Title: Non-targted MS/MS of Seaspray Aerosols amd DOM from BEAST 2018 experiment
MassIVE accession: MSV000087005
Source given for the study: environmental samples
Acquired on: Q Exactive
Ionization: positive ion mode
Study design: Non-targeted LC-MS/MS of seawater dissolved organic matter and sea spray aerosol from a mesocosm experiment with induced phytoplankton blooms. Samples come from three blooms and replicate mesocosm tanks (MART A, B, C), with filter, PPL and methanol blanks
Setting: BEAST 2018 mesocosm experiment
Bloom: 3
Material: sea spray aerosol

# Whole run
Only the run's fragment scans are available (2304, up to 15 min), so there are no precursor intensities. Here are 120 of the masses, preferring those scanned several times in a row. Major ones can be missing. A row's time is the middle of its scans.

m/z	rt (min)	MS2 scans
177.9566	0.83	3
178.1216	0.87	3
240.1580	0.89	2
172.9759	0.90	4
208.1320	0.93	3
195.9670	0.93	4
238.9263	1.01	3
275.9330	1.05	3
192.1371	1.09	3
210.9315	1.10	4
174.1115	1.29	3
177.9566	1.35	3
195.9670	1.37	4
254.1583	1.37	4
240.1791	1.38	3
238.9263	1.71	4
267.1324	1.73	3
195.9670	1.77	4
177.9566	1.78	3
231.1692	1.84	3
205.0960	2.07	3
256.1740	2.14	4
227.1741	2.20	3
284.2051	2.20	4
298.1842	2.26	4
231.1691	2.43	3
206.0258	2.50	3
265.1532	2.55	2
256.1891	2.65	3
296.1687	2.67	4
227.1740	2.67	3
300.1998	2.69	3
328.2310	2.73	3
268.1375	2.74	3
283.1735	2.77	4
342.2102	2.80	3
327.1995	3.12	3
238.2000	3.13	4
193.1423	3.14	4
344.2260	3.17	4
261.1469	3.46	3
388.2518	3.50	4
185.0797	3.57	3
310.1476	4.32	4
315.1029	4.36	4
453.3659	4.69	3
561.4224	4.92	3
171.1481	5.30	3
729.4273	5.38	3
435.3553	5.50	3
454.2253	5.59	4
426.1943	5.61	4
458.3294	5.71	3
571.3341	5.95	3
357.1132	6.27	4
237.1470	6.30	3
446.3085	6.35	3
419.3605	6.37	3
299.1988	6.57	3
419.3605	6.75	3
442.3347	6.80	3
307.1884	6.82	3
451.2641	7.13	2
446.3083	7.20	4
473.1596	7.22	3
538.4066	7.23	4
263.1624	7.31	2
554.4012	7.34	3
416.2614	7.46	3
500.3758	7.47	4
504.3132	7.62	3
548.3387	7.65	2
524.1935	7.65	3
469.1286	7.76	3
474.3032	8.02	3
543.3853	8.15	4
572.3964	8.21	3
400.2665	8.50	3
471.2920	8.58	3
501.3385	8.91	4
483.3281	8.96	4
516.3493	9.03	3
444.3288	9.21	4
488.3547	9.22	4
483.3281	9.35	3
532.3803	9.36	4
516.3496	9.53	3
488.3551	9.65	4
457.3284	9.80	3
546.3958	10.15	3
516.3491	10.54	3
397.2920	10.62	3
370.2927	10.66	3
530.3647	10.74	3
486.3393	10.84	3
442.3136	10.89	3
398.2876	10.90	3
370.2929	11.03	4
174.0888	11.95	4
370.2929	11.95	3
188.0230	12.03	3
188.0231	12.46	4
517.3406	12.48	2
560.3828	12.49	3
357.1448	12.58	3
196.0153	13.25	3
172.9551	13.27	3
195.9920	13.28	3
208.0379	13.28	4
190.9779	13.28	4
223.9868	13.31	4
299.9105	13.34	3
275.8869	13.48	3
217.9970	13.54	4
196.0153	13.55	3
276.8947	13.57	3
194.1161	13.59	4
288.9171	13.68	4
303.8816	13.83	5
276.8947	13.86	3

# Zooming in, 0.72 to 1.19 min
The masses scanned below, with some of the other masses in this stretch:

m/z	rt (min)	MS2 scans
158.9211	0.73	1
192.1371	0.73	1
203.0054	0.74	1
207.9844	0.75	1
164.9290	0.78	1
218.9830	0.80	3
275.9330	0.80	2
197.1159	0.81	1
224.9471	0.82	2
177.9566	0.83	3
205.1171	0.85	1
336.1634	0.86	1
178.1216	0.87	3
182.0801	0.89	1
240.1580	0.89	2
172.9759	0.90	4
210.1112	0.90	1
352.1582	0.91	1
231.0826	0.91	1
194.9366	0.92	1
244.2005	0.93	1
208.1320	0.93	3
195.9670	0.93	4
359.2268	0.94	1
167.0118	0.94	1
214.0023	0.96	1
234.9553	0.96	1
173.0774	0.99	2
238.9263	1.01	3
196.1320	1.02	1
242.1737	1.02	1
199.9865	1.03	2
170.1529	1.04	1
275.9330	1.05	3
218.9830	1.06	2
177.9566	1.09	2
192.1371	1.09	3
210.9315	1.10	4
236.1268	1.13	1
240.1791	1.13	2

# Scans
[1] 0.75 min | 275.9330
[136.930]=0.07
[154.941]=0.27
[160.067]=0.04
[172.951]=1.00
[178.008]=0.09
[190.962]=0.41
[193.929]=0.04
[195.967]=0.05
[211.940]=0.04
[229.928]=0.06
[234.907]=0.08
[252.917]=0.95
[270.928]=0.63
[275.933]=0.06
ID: Reads as inorganic or metal-containing ion.

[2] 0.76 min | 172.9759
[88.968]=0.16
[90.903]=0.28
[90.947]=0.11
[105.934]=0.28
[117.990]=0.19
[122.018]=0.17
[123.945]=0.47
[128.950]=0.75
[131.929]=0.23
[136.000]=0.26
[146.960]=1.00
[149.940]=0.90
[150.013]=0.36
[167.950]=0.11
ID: Reads as inorganic or metal-containing ion.

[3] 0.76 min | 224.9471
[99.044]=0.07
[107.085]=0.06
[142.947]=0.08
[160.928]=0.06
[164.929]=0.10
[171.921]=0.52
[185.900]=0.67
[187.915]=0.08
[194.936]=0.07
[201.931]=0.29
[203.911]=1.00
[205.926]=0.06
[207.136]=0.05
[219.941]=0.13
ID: Reads as inorganic or metal-containing ion.

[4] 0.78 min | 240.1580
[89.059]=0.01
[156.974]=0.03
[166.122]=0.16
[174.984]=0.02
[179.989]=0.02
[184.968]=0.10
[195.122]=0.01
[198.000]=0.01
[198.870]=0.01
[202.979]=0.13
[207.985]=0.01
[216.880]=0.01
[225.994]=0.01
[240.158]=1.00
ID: Best ion formula, uncertain: C13H22NO3+.

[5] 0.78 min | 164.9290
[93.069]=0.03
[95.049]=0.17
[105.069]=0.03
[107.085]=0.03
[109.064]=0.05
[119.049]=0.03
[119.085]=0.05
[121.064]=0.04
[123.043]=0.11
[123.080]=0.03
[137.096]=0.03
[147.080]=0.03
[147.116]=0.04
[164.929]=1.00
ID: Unknown.

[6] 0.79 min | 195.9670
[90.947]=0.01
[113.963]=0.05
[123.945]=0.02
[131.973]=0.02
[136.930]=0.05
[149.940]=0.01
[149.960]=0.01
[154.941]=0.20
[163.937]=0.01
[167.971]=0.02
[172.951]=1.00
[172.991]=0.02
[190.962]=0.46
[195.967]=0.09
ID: Reads as inorganic or metal-containing ion.

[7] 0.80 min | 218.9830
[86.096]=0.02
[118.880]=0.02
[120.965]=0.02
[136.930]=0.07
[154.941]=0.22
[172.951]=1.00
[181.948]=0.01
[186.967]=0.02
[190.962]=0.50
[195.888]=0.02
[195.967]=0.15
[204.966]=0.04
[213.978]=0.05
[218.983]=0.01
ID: Reads as inorganic or metal-containing ion.

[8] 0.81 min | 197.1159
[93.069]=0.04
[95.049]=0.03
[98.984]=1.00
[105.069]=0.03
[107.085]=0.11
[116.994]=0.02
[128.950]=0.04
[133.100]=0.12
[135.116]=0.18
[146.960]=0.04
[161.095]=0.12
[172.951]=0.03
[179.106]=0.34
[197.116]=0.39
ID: Losses from the precursor: H2O to 179.106, 2 H2O to 161.095, CH2O2 + H2O to 133.100. Ion formula C11H17O3+; adduct and structure open.

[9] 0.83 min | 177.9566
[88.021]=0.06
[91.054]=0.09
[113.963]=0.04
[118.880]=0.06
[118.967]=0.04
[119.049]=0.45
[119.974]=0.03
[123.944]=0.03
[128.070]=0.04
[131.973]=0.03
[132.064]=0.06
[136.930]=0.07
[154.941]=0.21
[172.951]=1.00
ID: Not annotated.

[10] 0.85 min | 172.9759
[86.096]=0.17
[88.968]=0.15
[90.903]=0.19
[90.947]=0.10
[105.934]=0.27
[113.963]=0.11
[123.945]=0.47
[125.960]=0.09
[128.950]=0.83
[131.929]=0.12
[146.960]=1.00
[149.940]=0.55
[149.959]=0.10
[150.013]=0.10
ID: Reads as inorganic or metal-containing ion.

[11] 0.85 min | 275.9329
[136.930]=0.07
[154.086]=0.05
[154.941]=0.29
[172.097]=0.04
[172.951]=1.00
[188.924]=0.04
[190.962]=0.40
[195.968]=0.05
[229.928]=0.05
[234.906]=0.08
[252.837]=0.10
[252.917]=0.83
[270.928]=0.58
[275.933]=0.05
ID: Reads as inorganic or metal-containing ion.

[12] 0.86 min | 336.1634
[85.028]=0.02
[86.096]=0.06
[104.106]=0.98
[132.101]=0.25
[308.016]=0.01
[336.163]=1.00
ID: Small ions: 132.101 C6H14NO2+, 104.106 C5H14NO+, 86.096 C5H12N+. Possible markers: 104.106 (choline). Candidate ion formulas, none certain: C14H26NO8+ 0.90.

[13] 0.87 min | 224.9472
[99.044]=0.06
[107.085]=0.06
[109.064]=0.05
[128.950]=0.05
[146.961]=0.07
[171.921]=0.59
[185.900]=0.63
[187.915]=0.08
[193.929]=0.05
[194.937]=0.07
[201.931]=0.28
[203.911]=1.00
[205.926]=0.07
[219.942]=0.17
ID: Reads as inorganic or metal-containing ion.

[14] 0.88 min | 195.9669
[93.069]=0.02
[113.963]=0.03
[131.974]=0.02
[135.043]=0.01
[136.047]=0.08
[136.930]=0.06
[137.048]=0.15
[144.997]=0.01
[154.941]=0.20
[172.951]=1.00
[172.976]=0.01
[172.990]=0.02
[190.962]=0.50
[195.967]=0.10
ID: Reads as inorganic or metal-containing ion.

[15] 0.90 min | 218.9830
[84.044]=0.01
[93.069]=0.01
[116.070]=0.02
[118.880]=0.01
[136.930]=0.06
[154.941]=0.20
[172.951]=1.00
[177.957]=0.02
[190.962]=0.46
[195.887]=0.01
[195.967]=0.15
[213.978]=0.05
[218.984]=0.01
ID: Reads as inorganic or metal-containing ion.

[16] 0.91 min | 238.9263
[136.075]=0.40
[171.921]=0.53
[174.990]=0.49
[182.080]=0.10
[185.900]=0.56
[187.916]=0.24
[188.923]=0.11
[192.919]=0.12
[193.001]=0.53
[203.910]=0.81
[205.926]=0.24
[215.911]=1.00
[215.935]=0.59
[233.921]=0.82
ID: Reads as inorganic or metal-containing ion.

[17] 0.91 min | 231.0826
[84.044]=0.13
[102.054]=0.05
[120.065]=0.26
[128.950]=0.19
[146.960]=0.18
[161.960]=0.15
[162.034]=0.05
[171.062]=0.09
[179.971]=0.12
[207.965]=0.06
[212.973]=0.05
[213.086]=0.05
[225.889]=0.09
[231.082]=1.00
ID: Reads as inorganic or metal-containing ion. This scan alone may not settle the call.

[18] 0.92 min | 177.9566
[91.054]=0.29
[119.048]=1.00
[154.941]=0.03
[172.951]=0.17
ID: Reads as inorganic or metal-containing ion. This scan alone may not settle the call.

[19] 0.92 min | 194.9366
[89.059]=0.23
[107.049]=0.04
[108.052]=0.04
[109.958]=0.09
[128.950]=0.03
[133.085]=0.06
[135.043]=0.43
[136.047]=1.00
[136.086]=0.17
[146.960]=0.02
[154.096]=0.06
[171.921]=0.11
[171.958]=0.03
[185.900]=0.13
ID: Unknown.

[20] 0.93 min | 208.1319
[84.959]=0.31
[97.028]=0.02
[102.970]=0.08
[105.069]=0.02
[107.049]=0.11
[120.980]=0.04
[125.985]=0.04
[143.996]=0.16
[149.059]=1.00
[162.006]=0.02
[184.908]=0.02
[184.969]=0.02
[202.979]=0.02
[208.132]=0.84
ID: Losses from the precursor: C3H9N to 149.059. Best ion formula, uncertain: C12H18NO2+. The call may need more than this one scan.

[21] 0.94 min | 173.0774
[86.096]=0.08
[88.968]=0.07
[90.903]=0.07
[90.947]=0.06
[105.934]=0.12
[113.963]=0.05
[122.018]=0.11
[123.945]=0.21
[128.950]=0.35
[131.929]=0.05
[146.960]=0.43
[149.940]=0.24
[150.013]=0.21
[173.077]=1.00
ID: Not annotated.

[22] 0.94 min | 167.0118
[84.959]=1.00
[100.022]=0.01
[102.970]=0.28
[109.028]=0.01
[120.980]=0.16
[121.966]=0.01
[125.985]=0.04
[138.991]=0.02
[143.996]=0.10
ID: Reads as inorganic or metal-containing ion.

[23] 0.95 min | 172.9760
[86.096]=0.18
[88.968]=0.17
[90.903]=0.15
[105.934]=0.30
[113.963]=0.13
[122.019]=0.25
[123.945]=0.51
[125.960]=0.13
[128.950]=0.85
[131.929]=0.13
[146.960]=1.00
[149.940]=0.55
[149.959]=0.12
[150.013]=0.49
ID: Reads as inorganic or metal-containing ion.

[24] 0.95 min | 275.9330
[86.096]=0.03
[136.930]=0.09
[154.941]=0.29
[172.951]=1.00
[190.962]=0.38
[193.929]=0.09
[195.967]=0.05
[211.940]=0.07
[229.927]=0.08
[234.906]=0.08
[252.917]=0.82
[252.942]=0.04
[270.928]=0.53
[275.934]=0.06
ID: Reads as inorganic or metal-containing ion.

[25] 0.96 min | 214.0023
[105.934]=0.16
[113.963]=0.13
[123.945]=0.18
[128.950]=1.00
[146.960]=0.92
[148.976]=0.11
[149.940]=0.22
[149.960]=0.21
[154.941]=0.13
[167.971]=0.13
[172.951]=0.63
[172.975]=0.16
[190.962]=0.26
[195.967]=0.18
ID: Reads as inorganic or metal-containing ion.

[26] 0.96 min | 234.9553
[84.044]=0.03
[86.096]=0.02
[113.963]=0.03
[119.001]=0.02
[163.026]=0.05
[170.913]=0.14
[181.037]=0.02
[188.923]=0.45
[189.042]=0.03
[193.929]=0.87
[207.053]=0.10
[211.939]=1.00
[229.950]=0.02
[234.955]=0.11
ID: Reads as inorganic or metal-containing ion.

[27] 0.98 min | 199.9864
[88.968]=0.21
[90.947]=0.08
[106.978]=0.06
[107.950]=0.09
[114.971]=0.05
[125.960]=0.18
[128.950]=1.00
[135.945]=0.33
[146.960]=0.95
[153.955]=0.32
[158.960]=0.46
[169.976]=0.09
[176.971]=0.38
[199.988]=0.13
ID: Reads as inorganic or metal-containing ion.

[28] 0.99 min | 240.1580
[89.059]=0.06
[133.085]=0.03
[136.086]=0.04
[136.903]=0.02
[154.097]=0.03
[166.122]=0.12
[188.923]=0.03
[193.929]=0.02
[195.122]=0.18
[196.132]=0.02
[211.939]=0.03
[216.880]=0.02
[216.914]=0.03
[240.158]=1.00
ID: Best ion formula, uncertain: C13H22NO3+. The call may need more than this one scan.

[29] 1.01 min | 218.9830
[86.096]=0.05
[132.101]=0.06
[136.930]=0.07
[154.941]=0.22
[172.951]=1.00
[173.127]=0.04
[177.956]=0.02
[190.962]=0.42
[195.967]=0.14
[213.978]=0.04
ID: Reads as inorganic or metal-containing ion.

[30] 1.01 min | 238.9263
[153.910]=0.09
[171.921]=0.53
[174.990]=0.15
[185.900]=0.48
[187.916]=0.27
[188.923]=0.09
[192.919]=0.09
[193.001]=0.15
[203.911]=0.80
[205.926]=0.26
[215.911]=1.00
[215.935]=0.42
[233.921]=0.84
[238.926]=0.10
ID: Reads as inorganic or metal-containing ion.

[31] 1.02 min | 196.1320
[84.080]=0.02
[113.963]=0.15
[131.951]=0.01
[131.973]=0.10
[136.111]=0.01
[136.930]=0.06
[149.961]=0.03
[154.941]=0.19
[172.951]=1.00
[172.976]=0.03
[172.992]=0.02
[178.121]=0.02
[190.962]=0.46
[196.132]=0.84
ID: Ion formula C11H18NO2+; adduct and structure open. This scan alone may not settle the call. Some main peaks are unassigned, so the spectrum may be mixed.

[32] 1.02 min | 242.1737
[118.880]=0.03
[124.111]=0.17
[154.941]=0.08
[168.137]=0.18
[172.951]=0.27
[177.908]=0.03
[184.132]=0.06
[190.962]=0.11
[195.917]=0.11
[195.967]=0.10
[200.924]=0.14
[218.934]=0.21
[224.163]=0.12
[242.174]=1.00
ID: Losses from the precursor: H2O to 224.163. Best ion formula, uncertain: C13H24NO3+. This ion alone may not settle the call.

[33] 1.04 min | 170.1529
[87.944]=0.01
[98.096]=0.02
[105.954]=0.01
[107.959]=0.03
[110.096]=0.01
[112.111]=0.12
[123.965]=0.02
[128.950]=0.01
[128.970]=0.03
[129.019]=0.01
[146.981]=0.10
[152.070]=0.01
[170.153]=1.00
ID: Best ion formula, uncertain: C10H20NO+.

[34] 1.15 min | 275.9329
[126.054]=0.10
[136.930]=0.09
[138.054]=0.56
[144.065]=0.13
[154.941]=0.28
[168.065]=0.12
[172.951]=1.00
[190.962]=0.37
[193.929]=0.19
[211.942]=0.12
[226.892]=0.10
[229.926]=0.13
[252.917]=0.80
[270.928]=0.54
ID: Reads as inorganic or metal-containing ion.

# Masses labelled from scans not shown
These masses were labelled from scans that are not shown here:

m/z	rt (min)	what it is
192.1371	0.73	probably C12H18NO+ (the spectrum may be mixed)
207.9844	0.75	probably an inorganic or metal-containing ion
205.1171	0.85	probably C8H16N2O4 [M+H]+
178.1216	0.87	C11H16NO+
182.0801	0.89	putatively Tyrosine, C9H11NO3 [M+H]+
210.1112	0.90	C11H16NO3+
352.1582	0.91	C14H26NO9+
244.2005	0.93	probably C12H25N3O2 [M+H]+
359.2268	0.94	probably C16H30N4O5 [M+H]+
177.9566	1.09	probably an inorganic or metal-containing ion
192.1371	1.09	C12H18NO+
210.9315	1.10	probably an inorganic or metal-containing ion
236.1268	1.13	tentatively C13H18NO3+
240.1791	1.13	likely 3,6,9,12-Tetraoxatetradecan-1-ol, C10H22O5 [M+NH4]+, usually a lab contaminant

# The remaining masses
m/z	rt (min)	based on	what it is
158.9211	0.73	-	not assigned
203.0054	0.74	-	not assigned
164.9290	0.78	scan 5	not assigned
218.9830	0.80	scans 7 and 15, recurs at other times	probably an inorganic or metal-containing ion (perhaps background, or a peak's tail)
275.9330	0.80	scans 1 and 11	probably an inorganic or metal-containing ion
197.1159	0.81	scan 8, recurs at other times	probably C11H17O3+ (perhaps background, or a peak's tail)
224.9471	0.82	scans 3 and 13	probably an inorganic or metal-containing ion
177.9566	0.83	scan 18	probably an inorganic or metal-containing ion
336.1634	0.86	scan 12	not assigned
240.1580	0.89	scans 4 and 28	tentatively C13H22NO3+
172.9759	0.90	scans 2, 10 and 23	probably an inorganic or metal-containing ion
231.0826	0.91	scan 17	probably an inorganic or metal-containing ion
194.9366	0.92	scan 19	not assigned
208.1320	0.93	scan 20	tentatively C12H18NO2+
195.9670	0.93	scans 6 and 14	probably an inorganic or metal-containing ion
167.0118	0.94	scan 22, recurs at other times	probably an inorganic or metal-containing ion (perhaps background, or a peak's tail)
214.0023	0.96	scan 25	probably an inorganic or metal-containing ion
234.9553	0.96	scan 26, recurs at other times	probably an inorganic or metal-containing ion (perhaps background, or a peak's tail)
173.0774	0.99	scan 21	not assigned
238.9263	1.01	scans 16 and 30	probably an inorganic or metal-containing ion
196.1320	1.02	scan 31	probably C11H18NO2+ (the spectrum may be mixed)
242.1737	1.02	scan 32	tentatively C13H24NO3+
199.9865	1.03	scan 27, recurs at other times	probably an inorganic or metal-containing ion (perhaps background, or a peak's tail)
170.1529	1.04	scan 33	tentatively C10H20NO+
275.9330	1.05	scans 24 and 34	probably an inorganic or metal-containing ion
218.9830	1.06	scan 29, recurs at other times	probably an inorganic or metal-containing ion (perhaps background, or a peak's tail)